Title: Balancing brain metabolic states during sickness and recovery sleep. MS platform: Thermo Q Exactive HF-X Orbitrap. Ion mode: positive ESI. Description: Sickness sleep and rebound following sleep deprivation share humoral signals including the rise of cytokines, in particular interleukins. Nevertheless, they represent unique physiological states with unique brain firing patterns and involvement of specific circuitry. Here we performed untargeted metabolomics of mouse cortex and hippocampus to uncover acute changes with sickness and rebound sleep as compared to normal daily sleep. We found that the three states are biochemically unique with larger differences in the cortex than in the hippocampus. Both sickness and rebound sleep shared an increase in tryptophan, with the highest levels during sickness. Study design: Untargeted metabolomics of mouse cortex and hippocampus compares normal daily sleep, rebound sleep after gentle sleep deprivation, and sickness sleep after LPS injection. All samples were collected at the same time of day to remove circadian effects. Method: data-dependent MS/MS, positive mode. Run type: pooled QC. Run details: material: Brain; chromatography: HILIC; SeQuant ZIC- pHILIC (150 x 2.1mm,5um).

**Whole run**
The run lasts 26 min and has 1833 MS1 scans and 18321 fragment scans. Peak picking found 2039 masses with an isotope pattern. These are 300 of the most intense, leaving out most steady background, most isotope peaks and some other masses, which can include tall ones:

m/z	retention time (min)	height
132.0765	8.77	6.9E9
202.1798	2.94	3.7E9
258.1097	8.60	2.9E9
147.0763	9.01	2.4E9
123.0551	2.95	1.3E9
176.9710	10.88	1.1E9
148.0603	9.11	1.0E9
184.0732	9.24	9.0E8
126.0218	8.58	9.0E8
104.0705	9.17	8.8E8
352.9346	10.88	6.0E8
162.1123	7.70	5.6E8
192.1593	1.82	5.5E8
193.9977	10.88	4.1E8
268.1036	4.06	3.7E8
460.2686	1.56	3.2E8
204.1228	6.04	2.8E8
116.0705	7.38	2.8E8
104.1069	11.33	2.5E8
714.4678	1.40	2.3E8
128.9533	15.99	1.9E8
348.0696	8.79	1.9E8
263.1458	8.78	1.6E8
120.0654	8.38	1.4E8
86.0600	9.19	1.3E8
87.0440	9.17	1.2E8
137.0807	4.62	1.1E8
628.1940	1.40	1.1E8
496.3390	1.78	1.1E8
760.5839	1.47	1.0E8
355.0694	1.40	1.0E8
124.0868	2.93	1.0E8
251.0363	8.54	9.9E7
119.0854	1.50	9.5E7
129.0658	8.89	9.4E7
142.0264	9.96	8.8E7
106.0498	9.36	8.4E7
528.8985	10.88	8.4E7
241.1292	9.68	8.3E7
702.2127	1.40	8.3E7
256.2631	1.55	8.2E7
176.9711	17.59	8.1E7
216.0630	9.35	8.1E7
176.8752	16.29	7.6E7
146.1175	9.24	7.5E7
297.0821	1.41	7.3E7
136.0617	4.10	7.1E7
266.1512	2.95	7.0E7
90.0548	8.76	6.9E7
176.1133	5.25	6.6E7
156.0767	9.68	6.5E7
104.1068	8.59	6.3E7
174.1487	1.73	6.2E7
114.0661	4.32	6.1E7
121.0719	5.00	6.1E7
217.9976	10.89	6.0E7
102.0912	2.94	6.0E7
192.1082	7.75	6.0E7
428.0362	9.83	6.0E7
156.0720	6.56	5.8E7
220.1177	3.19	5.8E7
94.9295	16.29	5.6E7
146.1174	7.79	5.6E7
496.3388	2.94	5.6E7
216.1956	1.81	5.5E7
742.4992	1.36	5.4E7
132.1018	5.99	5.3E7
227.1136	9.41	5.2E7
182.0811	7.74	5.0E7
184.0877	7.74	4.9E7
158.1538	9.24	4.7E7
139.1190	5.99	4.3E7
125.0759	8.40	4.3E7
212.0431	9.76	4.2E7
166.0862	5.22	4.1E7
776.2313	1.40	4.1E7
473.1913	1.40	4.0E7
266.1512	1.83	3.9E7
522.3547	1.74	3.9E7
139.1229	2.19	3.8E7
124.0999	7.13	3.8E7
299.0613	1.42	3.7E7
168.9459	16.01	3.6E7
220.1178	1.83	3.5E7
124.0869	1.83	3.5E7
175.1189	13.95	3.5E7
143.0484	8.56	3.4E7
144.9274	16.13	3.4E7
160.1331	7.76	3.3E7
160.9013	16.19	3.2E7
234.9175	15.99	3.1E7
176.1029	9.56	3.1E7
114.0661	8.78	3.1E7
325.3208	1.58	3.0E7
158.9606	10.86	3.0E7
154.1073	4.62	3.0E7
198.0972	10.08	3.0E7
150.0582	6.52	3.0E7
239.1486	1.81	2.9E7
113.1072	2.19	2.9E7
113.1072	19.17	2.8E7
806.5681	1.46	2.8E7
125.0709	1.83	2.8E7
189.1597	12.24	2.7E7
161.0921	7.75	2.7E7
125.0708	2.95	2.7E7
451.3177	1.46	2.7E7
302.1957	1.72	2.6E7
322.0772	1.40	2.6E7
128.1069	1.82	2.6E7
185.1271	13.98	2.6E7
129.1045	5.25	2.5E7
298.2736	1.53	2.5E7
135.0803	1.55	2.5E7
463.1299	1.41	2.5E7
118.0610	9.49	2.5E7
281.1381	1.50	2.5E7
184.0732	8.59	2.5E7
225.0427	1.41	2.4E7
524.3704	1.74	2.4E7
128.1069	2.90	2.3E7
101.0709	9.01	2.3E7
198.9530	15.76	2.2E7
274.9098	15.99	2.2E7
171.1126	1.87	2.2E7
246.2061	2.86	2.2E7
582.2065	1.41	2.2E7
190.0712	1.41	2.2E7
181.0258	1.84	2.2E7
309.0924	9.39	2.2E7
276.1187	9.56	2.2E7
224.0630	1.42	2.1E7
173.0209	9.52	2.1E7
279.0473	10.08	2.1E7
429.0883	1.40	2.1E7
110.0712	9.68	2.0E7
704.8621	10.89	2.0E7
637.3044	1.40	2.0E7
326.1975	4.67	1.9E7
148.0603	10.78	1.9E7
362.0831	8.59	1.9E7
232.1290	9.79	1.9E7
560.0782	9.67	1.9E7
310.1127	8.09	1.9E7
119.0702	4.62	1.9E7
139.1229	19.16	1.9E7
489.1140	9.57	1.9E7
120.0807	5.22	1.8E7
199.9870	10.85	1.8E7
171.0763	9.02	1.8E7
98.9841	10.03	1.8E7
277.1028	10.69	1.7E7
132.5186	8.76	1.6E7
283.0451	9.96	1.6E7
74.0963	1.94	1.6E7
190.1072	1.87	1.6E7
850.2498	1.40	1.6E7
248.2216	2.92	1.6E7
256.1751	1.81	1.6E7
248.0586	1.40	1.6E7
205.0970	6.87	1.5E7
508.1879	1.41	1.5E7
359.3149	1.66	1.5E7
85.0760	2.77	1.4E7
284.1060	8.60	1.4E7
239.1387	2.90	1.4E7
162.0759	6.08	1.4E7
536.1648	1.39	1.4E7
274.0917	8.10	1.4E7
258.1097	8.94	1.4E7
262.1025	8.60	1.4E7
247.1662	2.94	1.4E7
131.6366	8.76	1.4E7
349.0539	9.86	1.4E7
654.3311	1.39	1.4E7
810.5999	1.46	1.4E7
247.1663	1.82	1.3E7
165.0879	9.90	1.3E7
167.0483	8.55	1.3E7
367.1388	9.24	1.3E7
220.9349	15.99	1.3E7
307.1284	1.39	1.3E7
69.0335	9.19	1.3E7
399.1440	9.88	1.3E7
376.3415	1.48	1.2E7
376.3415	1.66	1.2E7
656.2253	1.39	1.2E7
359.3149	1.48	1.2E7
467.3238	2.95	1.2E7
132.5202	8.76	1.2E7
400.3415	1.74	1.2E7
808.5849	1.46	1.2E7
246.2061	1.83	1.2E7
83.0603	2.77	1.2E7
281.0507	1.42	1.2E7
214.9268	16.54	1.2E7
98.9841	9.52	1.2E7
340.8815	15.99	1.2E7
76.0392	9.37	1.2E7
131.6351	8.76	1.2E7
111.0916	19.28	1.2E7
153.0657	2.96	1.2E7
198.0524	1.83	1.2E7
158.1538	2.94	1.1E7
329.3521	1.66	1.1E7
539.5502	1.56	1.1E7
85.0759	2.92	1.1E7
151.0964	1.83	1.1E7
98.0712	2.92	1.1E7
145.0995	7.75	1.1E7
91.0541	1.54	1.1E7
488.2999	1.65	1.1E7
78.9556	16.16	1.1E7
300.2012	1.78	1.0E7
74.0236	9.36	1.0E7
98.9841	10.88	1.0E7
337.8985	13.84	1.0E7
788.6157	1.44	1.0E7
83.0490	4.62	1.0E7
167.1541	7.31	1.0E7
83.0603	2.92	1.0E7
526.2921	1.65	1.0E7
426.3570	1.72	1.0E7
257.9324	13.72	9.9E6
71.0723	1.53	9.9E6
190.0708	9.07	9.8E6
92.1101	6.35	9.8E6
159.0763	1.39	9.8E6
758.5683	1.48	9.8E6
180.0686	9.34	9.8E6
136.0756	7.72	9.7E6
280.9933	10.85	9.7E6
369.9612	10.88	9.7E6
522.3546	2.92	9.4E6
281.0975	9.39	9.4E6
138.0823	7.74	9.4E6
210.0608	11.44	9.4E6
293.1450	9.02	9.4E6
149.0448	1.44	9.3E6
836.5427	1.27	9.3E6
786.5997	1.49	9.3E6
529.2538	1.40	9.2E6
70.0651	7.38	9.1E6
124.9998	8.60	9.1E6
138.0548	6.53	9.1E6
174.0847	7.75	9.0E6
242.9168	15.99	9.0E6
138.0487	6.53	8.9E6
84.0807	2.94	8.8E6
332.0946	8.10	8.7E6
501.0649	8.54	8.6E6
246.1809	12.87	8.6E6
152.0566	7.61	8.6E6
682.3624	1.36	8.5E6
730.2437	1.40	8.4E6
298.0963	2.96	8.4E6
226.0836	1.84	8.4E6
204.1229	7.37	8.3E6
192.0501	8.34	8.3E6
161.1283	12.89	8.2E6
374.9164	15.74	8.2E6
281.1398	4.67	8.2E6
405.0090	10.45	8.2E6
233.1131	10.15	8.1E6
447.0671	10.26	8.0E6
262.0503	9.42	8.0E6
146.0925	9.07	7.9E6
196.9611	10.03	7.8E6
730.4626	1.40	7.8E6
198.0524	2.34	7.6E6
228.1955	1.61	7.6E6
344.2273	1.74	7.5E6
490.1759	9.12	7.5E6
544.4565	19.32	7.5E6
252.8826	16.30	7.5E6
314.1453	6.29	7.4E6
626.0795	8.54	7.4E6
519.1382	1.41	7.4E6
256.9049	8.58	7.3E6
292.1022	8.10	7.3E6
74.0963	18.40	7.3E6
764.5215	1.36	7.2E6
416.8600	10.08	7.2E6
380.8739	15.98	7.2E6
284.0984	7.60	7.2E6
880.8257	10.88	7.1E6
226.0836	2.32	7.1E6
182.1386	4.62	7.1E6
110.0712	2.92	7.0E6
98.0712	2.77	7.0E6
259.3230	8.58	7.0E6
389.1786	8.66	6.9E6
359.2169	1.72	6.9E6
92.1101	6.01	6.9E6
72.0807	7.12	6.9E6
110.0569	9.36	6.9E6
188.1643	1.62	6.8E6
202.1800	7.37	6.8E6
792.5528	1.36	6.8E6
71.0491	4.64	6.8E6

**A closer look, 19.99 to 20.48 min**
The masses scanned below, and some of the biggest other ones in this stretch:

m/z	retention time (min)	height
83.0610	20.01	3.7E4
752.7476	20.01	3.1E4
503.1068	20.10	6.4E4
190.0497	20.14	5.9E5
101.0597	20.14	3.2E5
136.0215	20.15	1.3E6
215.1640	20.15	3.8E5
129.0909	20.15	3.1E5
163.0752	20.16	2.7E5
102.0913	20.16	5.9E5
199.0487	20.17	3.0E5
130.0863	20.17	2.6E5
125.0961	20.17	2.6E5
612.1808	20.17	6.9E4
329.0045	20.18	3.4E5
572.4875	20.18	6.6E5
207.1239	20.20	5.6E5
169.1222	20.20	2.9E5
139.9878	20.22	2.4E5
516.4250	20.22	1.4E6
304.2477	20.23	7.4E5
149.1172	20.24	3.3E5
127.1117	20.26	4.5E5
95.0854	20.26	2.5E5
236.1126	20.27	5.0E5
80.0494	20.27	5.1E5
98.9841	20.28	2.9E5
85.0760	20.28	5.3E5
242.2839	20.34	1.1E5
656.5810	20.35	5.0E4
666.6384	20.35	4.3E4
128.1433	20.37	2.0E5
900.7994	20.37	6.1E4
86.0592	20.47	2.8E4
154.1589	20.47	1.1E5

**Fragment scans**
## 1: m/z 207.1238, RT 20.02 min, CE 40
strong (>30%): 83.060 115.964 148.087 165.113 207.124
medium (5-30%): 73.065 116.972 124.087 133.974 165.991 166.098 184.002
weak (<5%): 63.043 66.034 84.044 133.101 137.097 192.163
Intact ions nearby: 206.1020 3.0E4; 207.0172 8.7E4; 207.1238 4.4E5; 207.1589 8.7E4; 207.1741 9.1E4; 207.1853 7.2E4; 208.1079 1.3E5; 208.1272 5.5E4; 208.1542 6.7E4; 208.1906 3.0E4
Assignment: Composition C10H15N4O+; not identified further. Estimated probability 0.95.
Peak formulas, by exact mass:
66.034 C4H4N+ (loss of C6H11N3O)
73.065 C4H9O+ (loss of C6H6N4)
83.060 C4H7N2+ (loss of C6H8N2O)
84.044 C4H6NO+ (loss of C6H9N3)
124.087 C6H10N3+ (loss of C4H5NO)
148.087 C8H10N3+ (loss of C2H5NO)
165.113 C8H13N4+ (loss of C2H2O)
166.098 C8H12N3O+ (loss of C2H3N)
207.124 C10H15N4O+ precursor

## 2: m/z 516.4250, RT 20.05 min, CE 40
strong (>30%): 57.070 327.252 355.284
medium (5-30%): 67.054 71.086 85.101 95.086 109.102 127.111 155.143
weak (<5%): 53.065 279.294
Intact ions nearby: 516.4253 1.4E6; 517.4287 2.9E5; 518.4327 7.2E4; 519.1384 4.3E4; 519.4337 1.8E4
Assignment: Likely formula C29H54O6 ([M+NH4]+, ion C29H58NO6+). Estimated probability 0.98. Class: Glycerolipids.
Peak formulas, by exact mass:
57.070 C4H9+
67.054 C5H7+
71.086 C5H11+
85.101 C6H13+
95.086 C7H11+
109.102 C8H13+
127.111 C8H15O+
155.143 C10H19O+
327.252 C19H35O4+ (loss of C10H23NO2)
355.284 C21H39O4+ (loss of C8H19NO2)

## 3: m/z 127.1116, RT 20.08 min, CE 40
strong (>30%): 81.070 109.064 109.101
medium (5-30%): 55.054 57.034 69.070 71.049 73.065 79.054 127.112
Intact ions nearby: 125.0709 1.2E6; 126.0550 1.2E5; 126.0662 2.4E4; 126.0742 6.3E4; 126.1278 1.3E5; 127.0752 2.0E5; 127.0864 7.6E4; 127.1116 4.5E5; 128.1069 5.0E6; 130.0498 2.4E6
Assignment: Composition C8H15O+; not identified further. May be an in-source fragment. Estimated probability 1.00.
Peak formulas, by exact mass:
55.054 C4H7+ (loss of C4H8O)
57.034 C3H5O+ (loss of C5H10)
69.070 C5H9+ (loss of C3H6O)
71.049 C4H7O+ (loss of C4H8)
73.065 C4H9O+ (loss of C4H6)
79.054 C6H7+
81.070 C6H9+ (loss of C2H6O)
109.101 C8H13+ (loss of H2O)
127.112 C8H15O+ precursor

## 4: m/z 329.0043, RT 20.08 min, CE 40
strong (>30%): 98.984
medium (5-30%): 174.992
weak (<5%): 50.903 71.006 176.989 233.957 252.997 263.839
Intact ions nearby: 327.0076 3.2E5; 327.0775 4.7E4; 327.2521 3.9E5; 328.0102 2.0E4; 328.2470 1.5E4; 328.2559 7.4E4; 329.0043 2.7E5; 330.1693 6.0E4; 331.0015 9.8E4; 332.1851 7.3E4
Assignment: Ranked ion formulas (unconfirmed): C6H11N4O8P2+ 0.28.

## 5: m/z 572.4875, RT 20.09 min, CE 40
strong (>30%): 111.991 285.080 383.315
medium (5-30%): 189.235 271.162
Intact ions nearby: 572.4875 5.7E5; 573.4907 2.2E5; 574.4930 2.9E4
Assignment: triacylglycerol; TG 30:0; C33H62O6; [M+NH4]+.
Peak formulas, by exact mass:
383.315 C23H43O4+ (loss of C10H23NO2)

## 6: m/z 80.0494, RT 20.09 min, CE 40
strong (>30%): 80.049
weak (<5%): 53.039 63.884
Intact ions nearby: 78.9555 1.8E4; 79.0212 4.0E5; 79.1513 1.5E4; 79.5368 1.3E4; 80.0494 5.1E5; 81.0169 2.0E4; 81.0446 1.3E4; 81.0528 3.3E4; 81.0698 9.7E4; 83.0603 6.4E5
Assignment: Composition C5H6N+; not identified further. May be an in-source fragment. Estimated probability 0.98.
Peak formulas, by exact mass:
53.039 C4H5+ (loss of HCN)
80.049 C5H6N+ precursor

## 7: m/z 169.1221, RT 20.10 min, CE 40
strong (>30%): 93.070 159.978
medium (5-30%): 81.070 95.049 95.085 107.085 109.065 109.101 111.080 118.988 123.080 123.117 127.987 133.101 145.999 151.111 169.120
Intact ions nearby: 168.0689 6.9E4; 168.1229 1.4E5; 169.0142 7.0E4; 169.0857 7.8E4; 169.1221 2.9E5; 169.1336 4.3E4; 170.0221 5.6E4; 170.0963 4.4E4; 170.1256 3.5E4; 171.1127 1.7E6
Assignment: Likely formula C10H16O2 ([M+H]+, ion C10H17O2+). Estimated probability 0.96.
Peak formulas, by exact mass:
81.070 C6H9+ (loss of C4H8O2)
93.070 C7H9+ (loss of C3H8O2)
95.049 C6H7O+ (loss of C4H10O)
95.085 C7H11+ (loss of C3H6O2)
107.085 C8H11+ (loss of C2H6O2)
109.065 C7H9O+ (loss of C3H8O)
109.101 C8H13+ (loss of C2H4O2)
111.080 C7H11O+ (loss of C3H6O)
123.080 C8H11O+ (loss of C2H6O)
123.117 C9H15+ (loss of CH2O2)
133.101 C10H13+ (loss of 2 H2O)
151.111 C10H15O+ (loss of H2O)

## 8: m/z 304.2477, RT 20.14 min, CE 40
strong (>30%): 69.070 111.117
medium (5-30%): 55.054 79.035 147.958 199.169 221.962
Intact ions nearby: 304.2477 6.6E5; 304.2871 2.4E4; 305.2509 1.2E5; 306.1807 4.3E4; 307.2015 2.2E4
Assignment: Composition C16H34NO4+; not identified further. Estimated probability 1.00. Class: Carboxylic acids and derivatives.
Peak formulas, by exact mass:
55.054 C4H7+
69.070 C5H9+
111.117 C8H15+ (loss of C8H19NO4)
199.169 C12H23O2+ (loss of C4H11NO2)

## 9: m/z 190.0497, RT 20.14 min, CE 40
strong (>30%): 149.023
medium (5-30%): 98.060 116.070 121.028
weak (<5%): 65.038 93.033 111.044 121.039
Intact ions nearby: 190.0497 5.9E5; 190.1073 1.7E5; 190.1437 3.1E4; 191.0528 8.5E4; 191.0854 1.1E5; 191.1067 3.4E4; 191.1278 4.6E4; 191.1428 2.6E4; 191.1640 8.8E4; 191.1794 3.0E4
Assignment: Composition C10H8NO3+; not identified further. Estimated probability 0.99.
Peak formulas, by exact mass:
121.028 C7H5O2+ (loss of C3H3NO)
149.023 C8H5O3+ (loss of C2H3N)

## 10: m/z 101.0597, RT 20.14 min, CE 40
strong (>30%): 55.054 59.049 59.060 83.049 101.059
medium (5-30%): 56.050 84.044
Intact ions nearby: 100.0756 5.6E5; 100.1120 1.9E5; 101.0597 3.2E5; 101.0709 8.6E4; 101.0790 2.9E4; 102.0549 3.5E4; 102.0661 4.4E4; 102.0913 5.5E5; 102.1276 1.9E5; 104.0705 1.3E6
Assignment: Likely formula C5H8O2 ([M+H]+, ion C5H9O2+). Estimated probability 0.96.
Candidates for C5H8O2 [M+H]+, with the chance of each:
5-valerolactone, O=C1CCCCO1, p=13%
4-pentenoic acid, C=CCCC(=O)O, p=8%
Gamma-Valerolactone, CC1CCC(=O)O1, p=6%
Tiglic acid, CC=C(C)C(=O)O, p=4%
Acetylacetone, CC(=O)CC(C)=O, p=3%
none of these, p=66%
Peak formulas, by exact mass:
55.054 C4H7+ (loss of CH2O2)
59.049 C3H7O+ (loss of C2H2O)
83.049 C5H7O+ (loss of H2O)
101.059 C5H9O2+ precursor

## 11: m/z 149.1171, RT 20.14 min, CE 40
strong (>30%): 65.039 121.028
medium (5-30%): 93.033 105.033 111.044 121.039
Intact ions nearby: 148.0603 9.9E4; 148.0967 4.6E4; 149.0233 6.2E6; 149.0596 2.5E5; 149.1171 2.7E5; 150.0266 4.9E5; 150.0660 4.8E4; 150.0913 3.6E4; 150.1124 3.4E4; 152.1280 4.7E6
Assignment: Tentative composition C7H17O3+. The spectrum may be mixed.

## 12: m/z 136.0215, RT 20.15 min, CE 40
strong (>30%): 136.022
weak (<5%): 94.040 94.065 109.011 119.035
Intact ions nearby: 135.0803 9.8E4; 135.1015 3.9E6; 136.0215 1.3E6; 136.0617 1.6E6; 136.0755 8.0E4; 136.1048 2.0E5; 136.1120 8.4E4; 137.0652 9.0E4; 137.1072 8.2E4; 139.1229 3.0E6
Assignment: Tentative composition C7H6NS+. The spectrum may be mixed.

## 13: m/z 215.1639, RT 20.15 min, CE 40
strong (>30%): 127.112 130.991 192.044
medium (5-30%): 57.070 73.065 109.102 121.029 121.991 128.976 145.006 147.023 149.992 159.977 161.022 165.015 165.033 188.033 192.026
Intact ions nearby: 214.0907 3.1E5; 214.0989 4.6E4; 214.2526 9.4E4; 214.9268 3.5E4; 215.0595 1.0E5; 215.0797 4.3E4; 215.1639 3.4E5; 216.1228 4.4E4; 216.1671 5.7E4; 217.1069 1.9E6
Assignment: Tentative composition C12H23O3+. Much of the strong signal is not assigned to this ion.

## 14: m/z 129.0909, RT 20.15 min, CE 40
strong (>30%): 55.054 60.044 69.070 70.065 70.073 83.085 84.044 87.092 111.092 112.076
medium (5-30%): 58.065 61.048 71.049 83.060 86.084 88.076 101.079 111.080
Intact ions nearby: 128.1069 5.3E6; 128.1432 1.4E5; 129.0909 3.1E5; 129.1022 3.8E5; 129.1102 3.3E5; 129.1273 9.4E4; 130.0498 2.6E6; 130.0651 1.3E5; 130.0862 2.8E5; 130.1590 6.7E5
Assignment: Mass differences fit CH2O2 to 83.085, C2H4O2 to 69.070. By mass alone: 111.080 C7H11O+, 88.076 C4H10NO+, 87.092 C4H11N2+, 84.044 C4H6NO+, 83.085 C6H11+, 83.060 C4H7N2+, 71.049 C4H7O+, 70.065 C4H8N+, 69.070 C5H9+, 60.044 C2H6NO+, 58.065 C3H8N+, 55.054 C4H7+. The spectrum may be mixed.

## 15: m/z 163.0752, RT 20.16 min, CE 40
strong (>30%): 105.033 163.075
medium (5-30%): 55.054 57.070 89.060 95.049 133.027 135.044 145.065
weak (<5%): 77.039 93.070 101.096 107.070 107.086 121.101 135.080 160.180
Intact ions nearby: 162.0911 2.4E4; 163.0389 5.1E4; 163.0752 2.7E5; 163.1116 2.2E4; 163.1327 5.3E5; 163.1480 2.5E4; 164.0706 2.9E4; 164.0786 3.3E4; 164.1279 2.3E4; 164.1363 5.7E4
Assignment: Composition C10H11O2+; not identified further. Estimated probability 1.00.
Candidates for C10H10O2 [M+H]+, with the chance of each:
Benzoylacetone, CC(=O)CC(=O)c1ccccc1, p=18%
none of these, p=82%
Peak formulas, by exact mass:
55.054 C4H7+ (loss of C6H4O2)
95.049 C6H7O+ (loss of C4H4O)
105.033 C7H5O+ (loss of C3H6O)
107.086 C8H11+ (loss of C2O2)
133.027 C8H5O2+ (loss of C2H6)
135.044 C8H7O2+ (loss of C2H4)
135.080 C9H11O+ (loss of CO)
145.065 C10H9O+ (loss of H2O)
163.075 C10H11O2+ precursor

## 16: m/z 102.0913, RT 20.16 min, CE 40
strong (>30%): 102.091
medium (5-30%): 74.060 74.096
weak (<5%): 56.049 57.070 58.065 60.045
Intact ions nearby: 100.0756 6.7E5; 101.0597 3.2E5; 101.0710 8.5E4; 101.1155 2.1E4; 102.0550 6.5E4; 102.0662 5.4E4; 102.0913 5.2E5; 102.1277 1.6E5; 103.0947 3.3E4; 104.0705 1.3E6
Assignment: Composition C5H12NO+; not identified further. Estimated probability 1.00.
Peak formulas, by exact mass:
56.049 C3H6N+ (loss of C2H6O)
57.070 C4H9+ (loss of CH3NO)
58.065 C3H8N+ (loss of C2H4O)
60.045 C2H6NO+ (loss of C3H6)
74.060 C3H8NO+ (loss of C2H4)
74.096 C4H12N+ (loss of CO)
102.091 C5H12NO+ precursor

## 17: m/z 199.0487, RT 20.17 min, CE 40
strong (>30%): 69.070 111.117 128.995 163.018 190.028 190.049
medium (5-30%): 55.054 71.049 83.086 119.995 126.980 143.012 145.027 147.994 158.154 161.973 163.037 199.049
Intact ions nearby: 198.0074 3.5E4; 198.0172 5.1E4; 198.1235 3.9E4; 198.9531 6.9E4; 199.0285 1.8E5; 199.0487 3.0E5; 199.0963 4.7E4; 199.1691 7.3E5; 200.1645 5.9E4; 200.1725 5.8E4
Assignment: Unknown. The spectrum may be mixed.

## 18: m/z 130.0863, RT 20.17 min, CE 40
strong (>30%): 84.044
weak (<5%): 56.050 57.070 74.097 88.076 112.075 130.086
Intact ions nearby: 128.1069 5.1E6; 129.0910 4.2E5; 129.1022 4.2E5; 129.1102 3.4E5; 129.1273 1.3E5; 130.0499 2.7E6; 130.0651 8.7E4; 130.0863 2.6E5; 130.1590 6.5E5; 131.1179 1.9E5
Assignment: Composition C6H12NO2+; not identified further. Estimated probability 1.00.
Peak formulas, by exact mass:
57.070 C4H9+ (loss of C2H3NO2)
74.097 C4H12N+ (loss of C2O2)
84.044 C4H6NO+ (loss of C2H6O)
130.086 C6H12NO2+ precursor

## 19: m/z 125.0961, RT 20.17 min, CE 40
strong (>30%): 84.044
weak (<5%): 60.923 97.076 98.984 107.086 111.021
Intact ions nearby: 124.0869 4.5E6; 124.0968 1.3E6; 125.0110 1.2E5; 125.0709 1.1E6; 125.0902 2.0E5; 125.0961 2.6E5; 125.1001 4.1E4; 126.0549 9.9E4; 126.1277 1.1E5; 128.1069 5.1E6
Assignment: Tentative composition C8H13O+. The spectrum may be mixed.

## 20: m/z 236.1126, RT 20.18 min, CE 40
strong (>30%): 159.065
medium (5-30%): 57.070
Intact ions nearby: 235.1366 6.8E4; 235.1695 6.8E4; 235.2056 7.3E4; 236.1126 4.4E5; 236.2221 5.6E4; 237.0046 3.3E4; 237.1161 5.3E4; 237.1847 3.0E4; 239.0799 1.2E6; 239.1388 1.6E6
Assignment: [M+NH4]+ of C9H14O6, probably triacetin, CC(=O)OCC(COC(C)=O)OC(C)=O. Estimated probability 0.77.
Candidates for C9H14O6 [M+NH4]+, with the chance of each:
triacetin, CC(=O)OCC(COC(C)=O)OC(C)=O, p=77%
1,1-diacetyloxypropan-2-yl acetate, CC(=O)OC(C)C(OC(C)=O)OC(C)=O, p=4%
none of these, p=19%
Peak formulas, by exact mass:
57.070 C4H9+ (loss of C5H9NO6)
159.065 C7H11O4+ (loss of C2H7NO2)

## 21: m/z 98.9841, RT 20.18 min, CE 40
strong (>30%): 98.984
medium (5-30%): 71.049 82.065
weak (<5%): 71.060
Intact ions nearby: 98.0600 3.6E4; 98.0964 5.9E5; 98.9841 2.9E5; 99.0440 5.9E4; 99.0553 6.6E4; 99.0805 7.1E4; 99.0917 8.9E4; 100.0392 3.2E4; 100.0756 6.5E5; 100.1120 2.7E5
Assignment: Tentative composition C2H4KO2+. May be an in-source fragment. The spectrum may be mixed.

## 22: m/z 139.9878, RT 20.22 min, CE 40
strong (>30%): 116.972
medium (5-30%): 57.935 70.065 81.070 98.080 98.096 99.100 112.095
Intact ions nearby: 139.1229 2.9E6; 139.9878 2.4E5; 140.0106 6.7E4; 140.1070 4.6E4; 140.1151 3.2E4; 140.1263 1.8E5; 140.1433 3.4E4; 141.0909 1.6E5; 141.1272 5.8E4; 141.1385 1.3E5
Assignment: Unknown. The spectrum may be mixed.

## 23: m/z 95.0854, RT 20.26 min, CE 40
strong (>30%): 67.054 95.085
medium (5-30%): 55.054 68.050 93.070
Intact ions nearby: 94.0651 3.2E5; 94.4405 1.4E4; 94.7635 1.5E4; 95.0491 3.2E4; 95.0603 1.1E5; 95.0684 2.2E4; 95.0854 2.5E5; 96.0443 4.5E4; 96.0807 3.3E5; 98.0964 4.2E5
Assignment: Composition C7H11+; not identified further. May be an in-source fragment. Estimated probability 0.99.
Peak formulas, by exact mass:
55.054 C4H7+ (loss of C3H4)
67.054 C5H7+ (loss of C2H4)
95.085 C7H11+ precursor

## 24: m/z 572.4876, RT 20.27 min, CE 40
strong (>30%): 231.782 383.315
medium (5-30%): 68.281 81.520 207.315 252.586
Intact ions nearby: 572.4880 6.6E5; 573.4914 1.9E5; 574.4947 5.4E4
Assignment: Composition C33H66NO6+; not identified further. This scan alone may not settle the call. Much of the strong signal is not assigned to this ion.

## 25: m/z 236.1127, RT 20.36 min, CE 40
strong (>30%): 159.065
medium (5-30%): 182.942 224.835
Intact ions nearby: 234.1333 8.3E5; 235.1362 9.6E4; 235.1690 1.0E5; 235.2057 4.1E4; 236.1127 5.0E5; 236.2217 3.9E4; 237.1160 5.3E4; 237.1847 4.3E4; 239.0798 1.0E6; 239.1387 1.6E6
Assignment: Composition C9H18NO6+; not identified further. Estimated probability 1.00.
Candidates for C9H14O6 [M+NH4]+, with the chance of each:
triacetin, CC(=O)OCC(COC(C)=O)OC(C)=O, p=39%
none of these, p=61%
Peak formulas, by exact mass:
159.065 C7H11O4+ (loss of C2H7NO2)

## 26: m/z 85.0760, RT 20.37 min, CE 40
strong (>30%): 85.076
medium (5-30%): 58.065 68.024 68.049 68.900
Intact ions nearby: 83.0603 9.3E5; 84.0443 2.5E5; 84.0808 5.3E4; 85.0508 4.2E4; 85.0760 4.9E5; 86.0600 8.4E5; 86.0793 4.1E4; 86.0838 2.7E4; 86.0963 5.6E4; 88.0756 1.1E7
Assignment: Likely formula C4H8N2 ([M+H]+, ion C4H9N2+). Estimated probability 0.96.
Peak formulas, by exact mass:
58.065 C3H8N+ (loss of HCN)
68.049 C4H6N+ (loss of NH3)
85.076 C4H9N2+ precursor

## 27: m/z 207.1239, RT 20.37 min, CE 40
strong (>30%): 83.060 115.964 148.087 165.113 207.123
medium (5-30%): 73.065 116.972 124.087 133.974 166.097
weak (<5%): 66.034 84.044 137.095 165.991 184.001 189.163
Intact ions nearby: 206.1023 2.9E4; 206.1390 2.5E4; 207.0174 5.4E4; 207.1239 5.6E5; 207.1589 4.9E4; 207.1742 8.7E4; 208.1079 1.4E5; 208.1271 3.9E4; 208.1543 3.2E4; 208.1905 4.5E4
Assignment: Composition C10H15N4O+; not identified further. Estimated probability 0.95.
Peak formulas, by exact mass:
73.065 C4H9O+ (loss of C6H6N4)
83.060 C4H7N2+ (loss of C6H8N2O)
124.087 C6H10N3+ (loss of C4H5NO)
148.087 C8H10N3+ (loss of C2H5NO)
165.113 C8H13N4+ (loss of C2H2O)
166.097 C8H12N3O+ (loss of C2H3N)
207.123 C10H15N4O+ precursor

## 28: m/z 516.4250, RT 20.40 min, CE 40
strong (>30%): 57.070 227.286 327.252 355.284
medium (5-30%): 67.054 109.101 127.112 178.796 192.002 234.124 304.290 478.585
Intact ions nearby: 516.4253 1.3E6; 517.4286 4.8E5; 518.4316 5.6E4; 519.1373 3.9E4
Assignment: Likely formula C29H54O6 ([M+NH4]+, ion C29H58NO6+). Estimated probability 0.95. Class: Glycerolipids.
Peak formulas, by exact mass:
57.070 C4H9+
67.054 C5H7+
109.101 C8H13+
127.112 C8H15O+
327.252 C19H35O4+ (loss of C10H23NO2)
355.284 C21H39O4+ (loss of C8H19NO2)

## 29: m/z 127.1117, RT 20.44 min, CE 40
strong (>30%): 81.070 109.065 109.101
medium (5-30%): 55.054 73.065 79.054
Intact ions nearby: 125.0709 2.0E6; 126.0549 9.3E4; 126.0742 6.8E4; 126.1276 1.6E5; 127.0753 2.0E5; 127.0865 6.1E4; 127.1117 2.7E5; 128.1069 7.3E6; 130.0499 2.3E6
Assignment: Composition C8H15O+; not identified further. May be an in-source fragment. Estimated probability 1.00.
Peak formulas, by exact mass:
55.054 C4H7+ (loss of C4H8O)
73.065 C4H9O+ (loss of C4H6)
79.054 C6H7+
81.070 C6H9+ (loss of C2H6O)
109.101 C8H13+ (loss of H2O)

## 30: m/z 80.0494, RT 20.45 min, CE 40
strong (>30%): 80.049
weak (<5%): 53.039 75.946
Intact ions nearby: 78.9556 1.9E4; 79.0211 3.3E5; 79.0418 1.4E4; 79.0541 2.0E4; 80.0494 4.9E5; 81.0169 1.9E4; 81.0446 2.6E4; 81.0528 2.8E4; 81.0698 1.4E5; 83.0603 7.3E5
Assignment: Composition C5H6N+; not identified further. May be an in-source fragment. Estimated probability 0.98.
Peak formulas, by exact mass:
53.039 C4H5+ (loss of HCN)
80.049 C5H6N+ precursor

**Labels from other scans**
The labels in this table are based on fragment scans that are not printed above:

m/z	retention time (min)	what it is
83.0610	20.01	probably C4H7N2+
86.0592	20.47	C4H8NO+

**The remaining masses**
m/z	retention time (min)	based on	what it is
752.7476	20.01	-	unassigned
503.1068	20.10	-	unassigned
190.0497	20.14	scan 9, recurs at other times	C10H8NO3+ (perhaps background, or a peak's tail)
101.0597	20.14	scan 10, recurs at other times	probably C5H8O2 [M+H]+ (perhaps background, or a peak's tail)
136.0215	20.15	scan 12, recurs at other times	tentatively C7H6NS+ (the spectrum may be mixed) (perhaps background, or a peak's tail)
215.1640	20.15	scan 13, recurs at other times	tentatively C12H23O3+ (the spectrum may be mixed) (perhaps background, or a peak's tail)
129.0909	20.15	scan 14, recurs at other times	unassigned (perhaps background, or a peak's tail)
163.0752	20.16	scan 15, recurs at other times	C10H11O2+ (perhaps background, or a peak's tail)
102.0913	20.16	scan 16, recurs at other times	C5H12NO+ (perhaps background, or a peak's tail)
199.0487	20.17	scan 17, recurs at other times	unassigned (perhaps background, or a peak's tail)
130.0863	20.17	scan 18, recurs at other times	C6H12NO2+ (perhaps background, or a peak's tail)
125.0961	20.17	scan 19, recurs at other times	tentatively C8H13O+ (the spectrum may be mixed) (perhaps background, or a peak's tail)
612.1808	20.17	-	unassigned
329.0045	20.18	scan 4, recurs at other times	unassigned (perhaps background, or a peak's tail)
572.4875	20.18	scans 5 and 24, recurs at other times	TG 30:0, C33H62O6 [M+NH4]+ (perhaps background, or a peak's tail)
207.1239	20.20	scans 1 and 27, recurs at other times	C10H15N4O+ (perhaps background, or a peak's tail)
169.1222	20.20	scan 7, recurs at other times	probably C10H16O2 [M+H]+ (perhaps background, or a peak's tail)
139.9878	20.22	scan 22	unassigned
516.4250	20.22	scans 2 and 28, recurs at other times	probably C29H54O6 [M+NH4]+ (perhaps background, or a peak's tail)
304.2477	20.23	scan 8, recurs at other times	C16H34NO4+ (perhaps background, or a peak's tail)
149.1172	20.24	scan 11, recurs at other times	tentatively C7H17O3+ (the spectrum may be mixed) (perhaps background, or a peak's tail)
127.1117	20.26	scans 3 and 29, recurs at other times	C8H15O+ (perhaps background, or a peak's tail)
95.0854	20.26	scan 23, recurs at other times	C7H11+ (perhaps background, or a peak's tail)
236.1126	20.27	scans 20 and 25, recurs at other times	likely triacetin, C9H14O6 [M+NH4]+ (perhaps background, or a peak's tail)
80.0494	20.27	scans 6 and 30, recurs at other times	probably C5H6N+ (perhaps background, or a peak's tail)
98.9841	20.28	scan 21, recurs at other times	tentatively C2H4KO2+ (the spectrum may be mixed) (perhaps background, or a peak's tail)
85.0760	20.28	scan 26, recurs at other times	probably C4H8N2 [M+H]+ (perhaps background, or a peak's tail)
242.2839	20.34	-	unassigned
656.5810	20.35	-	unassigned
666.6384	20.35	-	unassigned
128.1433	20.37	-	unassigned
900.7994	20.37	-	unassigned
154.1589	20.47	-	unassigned